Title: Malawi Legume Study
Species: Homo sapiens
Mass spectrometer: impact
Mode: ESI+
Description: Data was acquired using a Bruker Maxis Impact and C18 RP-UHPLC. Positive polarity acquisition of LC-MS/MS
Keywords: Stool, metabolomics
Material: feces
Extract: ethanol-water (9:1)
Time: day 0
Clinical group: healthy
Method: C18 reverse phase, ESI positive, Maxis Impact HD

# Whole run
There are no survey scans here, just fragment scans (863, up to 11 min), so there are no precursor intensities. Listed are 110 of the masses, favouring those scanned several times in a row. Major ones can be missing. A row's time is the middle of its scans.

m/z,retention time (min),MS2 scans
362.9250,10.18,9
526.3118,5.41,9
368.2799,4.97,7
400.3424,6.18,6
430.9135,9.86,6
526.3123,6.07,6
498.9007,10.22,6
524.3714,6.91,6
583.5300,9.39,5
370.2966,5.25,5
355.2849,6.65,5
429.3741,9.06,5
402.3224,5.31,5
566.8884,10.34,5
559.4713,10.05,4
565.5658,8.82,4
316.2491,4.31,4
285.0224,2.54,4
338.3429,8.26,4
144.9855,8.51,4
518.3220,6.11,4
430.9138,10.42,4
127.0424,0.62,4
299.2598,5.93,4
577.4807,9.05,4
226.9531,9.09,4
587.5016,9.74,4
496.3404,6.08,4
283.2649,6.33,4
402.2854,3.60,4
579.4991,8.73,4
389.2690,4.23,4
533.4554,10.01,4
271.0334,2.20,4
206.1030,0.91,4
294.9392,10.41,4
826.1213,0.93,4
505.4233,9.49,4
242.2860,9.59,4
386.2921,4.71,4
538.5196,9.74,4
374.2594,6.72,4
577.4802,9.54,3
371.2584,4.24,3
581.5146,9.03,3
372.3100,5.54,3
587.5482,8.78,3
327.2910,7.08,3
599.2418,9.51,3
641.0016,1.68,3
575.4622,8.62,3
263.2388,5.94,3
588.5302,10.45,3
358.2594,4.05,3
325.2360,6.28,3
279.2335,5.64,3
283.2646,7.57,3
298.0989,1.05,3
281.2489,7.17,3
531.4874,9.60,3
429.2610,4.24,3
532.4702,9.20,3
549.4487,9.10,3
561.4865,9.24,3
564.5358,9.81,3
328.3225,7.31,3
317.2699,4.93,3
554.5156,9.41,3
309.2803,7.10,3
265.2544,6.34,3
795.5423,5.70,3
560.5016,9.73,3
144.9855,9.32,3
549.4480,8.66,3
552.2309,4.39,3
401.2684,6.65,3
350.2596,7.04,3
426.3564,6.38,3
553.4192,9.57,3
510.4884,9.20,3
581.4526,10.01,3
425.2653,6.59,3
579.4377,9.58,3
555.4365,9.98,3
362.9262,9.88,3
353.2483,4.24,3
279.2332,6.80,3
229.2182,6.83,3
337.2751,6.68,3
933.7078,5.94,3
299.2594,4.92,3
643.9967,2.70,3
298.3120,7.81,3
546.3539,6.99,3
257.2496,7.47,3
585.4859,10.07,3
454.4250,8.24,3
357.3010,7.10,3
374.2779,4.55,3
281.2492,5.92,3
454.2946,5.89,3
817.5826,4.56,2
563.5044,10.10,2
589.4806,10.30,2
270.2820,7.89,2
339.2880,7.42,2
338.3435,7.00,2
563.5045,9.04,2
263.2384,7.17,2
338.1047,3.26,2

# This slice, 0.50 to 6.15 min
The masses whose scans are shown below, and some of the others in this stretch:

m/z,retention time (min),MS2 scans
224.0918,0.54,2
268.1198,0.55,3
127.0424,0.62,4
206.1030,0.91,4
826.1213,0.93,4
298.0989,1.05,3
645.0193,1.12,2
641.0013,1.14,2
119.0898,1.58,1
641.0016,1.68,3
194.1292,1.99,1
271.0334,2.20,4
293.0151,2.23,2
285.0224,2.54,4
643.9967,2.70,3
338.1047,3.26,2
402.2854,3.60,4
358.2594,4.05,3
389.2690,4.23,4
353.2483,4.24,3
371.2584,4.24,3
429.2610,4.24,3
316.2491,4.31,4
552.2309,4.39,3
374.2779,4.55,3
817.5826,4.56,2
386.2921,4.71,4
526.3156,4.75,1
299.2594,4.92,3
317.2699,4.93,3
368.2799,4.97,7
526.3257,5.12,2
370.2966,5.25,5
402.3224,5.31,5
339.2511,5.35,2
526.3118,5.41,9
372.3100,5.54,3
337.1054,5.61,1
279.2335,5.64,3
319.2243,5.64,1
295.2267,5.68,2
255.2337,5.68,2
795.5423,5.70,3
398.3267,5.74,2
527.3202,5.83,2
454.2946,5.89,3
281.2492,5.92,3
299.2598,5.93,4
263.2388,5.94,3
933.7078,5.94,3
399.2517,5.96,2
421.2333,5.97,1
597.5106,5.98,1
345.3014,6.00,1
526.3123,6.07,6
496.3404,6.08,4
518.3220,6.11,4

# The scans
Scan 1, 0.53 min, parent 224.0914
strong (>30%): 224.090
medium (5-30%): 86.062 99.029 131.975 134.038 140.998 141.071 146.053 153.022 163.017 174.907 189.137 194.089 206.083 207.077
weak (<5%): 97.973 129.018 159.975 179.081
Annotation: Best ion formula, uncertain: C9H15NNaO4+. Another ion of the same compound would help confirm this.

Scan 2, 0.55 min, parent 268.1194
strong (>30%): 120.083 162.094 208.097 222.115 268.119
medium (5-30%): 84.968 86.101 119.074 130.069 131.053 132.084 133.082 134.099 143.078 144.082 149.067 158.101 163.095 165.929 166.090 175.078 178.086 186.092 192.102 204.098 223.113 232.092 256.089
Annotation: Likely formula C13H17NO5 ([M+H]+, ion C13H18NO5+).

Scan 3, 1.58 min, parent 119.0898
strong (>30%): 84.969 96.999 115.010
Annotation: Best ion formula, uncertain: C6H15S+. A better scan would help confirm this.

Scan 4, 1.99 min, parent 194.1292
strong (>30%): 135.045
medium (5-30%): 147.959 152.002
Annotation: Best ion formula, uncertain: C10H16N3O+.

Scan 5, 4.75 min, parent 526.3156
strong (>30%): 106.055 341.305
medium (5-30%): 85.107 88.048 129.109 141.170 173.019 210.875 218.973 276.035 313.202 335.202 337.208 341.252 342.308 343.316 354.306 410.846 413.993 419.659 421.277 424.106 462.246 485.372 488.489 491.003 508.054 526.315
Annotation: Composition C24H49NO9P+; not identified further. Estimated probability 0.93. Class: Glycerophospholipids.
Peaks: m/z 313.202 C17H29O5+ | m/z 341.305 C21H41O3+ | m/z 526.315 C24H49NO9P+ precursor

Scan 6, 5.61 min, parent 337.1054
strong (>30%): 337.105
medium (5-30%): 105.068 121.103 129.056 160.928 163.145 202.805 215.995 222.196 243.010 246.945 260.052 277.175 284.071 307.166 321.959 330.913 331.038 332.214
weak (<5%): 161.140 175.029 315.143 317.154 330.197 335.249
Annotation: Best ion formula, uncertain: C18H18NaO5+. Another ion of the same compound would help confirm this.

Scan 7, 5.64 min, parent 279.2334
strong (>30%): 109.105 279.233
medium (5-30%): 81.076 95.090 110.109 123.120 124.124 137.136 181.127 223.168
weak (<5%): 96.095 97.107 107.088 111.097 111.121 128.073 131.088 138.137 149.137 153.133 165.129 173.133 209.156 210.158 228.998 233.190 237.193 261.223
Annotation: Composition C18H31O2+; not identified further.

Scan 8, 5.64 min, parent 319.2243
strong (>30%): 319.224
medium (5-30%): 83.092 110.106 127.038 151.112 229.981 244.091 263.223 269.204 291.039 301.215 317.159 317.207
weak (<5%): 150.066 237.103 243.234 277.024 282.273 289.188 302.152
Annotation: Best ion formula, uncertain: C20H31O3+. A better scan would help confirm this.

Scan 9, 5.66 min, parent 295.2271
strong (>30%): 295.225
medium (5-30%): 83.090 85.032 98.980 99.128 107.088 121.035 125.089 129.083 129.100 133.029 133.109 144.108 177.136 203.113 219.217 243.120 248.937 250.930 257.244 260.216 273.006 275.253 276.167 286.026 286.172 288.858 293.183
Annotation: Best ion formula, uncertain: C18H31O3+.

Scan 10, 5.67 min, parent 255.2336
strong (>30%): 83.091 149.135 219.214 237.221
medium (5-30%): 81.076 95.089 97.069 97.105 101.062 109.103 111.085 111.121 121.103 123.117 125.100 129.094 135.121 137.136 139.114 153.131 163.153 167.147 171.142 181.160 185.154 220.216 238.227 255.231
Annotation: Best ion formula, uncertain: C16H31O2+. A better scan would help confirm this. Much of the strong signal is not assigned to this ion.

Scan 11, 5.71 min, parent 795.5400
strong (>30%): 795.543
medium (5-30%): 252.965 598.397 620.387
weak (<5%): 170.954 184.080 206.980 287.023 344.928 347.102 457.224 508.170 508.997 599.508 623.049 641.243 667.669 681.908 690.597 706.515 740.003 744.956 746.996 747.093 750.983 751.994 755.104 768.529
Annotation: Best ion formula, uncertain: C39H80NaO14+. Another ion of the same compound would help confirm this.

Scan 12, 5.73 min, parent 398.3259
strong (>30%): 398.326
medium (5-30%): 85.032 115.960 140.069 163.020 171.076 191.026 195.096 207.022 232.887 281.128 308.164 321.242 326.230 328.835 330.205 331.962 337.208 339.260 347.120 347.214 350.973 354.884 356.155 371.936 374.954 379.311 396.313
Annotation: Best ion formula, uncertain: C23H44NO4+. A better scan would help confirm this.

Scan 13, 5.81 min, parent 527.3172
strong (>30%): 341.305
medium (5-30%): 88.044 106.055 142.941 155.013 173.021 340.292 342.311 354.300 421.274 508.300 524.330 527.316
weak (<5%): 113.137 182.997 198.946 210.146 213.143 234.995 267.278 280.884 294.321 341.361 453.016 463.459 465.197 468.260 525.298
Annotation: Tentatively the lipid LPS 18:0 (C24H48NO9P, [M+H]+). The selected precursor is its M+1 isotope peak. Estimated probability 0.66.

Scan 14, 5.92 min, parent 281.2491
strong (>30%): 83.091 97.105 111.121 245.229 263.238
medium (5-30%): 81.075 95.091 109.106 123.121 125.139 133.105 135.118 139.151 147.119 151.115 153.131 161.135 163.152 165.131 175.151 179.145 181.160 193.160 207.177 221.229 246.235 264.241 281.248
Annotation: Composition C18H33O2+; not identified further. A better scan would help confirm this. Much of the strong signal is not assigned to this ion.

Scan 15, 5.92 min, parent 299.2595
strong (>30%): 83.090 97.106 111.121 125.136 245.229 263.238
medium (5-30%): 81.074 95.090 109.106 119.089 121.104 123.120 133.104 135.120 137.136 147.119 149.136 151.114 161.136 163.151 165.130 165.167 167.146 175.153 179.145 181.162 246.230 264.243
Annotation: Composition C18H35O3+; not identified further. A better scan would help confirm this. Much of the strong signal is not assigned to this ion.

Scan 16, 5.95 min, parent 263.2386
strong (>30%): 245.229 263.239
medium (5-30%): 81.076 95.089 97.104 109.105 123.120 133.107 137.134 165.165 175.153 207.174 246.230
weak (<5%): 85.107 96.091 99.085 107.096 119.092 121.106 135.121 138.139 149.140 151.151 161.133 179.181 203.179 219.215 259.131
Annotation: Composition C18H31O+; not identified further.

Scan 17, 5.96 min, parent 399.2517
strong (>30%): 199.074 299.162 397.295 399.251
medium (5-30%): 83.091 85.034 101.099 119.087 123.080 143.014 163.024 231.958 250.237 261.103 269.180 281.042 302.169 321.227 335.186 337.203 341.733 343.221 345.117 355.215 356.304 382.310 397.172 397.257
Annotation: [M+H]+ of C18H39O7P; a weak lead is Tri(butoxyethyl)phosphate, CCCCOCCOP(=O)(OCCOCCCC)OCCOCCCC or something close to it.

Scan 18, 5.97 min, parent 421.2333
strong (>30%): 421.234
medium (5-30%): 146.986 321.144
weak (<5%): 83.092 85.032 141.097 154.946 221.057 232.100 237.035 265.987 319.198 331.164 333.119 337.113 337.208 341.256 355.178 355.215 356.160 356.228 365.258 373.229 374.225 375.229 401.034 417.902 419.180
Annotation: Elutes with scan 17, and together they fit one molecule, C18H39O7P, as [M+H]+ there and [M+Na]+ here. [M+Na]+ of C18H39O7P; best candidate, uncertain: Tri(butoxyethyl)phosphate, CCCCOCCOP(=O)(OCCOCCCC)OCCOCCCC.

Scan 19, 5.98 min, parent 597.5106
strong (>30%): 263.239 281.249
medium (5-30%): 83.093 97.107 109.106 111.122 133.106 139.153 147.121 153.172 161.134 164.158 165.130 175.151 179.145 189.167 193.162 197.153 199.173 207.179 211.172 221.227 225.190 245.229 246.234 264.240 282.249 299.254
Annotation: Composition C36H69O6+; not identified further. A better scan would help confirm this. Estimated probability 0.92.
Peaks: m/z 161.134 C12H17+ | m/z 197.153 C12H21O2+ | m/z 221.227 C16H29+ | m/z 263.239 C18H31O+ | m/z 281.249 C18H33O2+

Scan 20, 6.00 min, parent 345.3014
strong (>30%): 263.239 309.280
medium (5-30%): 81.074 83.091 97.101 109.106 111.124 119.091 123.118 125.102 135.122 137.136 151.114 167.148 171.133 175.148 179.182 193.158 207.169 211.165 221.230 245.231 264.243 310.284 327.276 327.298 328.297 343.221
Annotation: Best ion formula, uncertain: C20H41O4+.

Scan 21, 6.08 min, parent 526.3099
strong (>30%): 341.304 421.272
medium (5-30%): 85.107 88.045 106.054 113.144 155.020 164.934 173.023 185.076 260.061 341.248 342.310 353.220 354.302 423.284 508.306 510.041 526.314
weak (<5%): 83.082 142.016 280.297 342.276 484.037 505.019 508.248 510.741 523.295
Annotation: Tentatively the lipid LPS 18:0 (C24H48NO9P, [M+H]+). A better scan would help confirm this. Estimated probability 0.66.
Peaks: m/z 341.248 C23H33O2+ | m/z 341.304 C21H41O3+ | m/z 354.302 C21H40NO3+ | m/z 421.272 C21H42O6P+ | m/z 423.284 C21H44O6P+ | m/z 508.306 C24H47NO8P+ loss of H2O | m/z 526.314 C24H49NO9P+ precursor

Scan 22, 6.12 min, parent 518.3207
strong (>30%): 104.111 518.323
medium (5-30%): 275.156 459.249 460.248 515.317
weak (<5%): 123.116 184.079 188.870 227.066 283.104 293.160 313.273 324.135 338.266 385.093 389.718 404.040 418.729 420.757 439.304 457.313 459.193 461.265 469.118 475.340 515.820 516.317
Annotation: Composition C24H50NNaO7P+; not identified further.

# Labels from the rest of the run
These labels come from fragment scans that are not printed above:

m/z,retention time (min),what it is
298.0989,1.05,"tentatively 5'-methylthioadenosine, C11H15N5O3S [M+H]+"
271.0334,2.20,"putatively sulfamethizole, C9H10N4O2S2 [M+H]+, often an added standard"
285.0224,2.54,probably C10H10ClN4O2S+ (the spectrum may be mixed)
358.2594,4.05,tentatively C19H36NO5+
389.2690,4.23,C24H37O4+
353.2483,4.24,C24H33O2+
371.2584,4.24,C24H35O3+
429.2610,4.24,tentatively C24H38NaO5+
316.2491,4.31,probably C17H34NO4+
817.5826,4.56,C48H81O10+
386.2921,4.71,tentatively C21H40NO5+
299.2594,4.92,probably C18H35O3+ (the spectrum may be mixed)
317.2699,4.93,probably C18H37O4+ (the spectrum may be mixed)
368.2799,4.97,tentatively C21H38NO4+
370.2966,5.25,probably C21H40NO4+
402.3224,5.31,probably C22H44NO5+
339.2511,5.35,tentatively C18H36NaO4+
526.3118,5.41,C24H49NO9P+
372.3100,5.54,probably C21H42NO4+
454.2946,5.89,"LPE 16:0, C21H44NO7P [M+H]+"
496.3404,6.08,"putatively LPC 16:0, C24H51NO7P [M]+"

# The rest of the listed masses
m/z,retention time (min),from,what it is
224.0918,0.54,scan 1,tentatively C9H15NNaO4+
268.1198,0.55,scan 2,probably C13H17NO5 [M+H]+
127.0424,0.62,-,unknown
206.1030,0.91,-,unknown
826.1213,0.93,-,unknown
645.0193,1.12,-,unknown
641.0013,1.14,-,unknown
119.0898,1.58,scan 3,tentatively C6H15S+
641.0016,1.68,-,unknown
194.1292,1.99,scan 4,tentatively C10H16N3O+
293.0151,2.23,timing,"probably [M+Na]+ of the molecule that gives 271.0334 (putatively sulfamethizole), often an added standard"
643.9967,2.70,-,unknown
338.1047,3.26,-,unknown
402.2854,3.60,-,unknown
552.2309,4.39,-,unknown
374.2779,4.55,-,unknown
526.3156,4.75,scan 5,C24H49NO9P+
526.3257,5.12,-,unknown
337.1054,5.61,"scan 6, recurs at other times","tentatively C18H18NaO5+ (perhaps background, or a peak's tail)"
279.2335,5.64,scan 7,probably C18H31O2+
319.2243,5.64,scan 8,tentatively C20H31O3+
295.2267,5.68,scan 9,tentatively C18H31O3+
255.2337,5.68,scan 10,tentatively C16H31O2+ (the spectrum may be mixed)
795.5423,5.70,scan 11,tentatively C39H80NaO14+
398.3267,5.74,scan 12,tentatively C23H44NO4+
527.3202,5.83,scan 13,perhaps an isotope peak of C24H49NO9P+
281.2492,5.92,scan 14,probably C18H33O2+ (the spectrum may be mixed)
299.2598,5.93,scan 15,probably C18H35O3+ (the spectrum may be mixed)
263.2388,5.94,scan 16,probably C18H31O+
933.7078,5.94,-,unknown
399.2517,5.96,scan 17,"tentatively Tri(butoxyethyl)phosphate or an isomer, C18H39O7P [M+H]+, usually a lab contaminant"
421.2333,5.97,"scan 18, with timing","probably [M+Na]+ of the molecule that gives 399.2517 (tentatively Tri(butoxyethyl)phosphate or an isomer), usually a lab contaminant"
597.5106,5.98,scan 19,probably C36H69O6+
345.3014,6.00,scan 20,tentatively C20H41O4+
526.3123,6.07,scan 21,"tentatively LPS 18:0, C24H48NO9P [M+H]+"
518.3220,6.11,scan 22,probably C24H50NNaO7P+

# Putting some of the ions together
- At 2.20 min, 2 masses probably come from one molecule, putatively sulfamethizole (C9H10N4O2S2), often an added standard: 271.0334 [M+H]+ and 293.0151 [M+Na]+.
- At 5.96 min, 2 masses probably come from one molecule, tentatively Tri(butoxyethyl)phosphate or an isomer (C18H39O7P), usually a lab contaminant: 399.2517 [M+H]+ and 421.2333 [M+Na]+.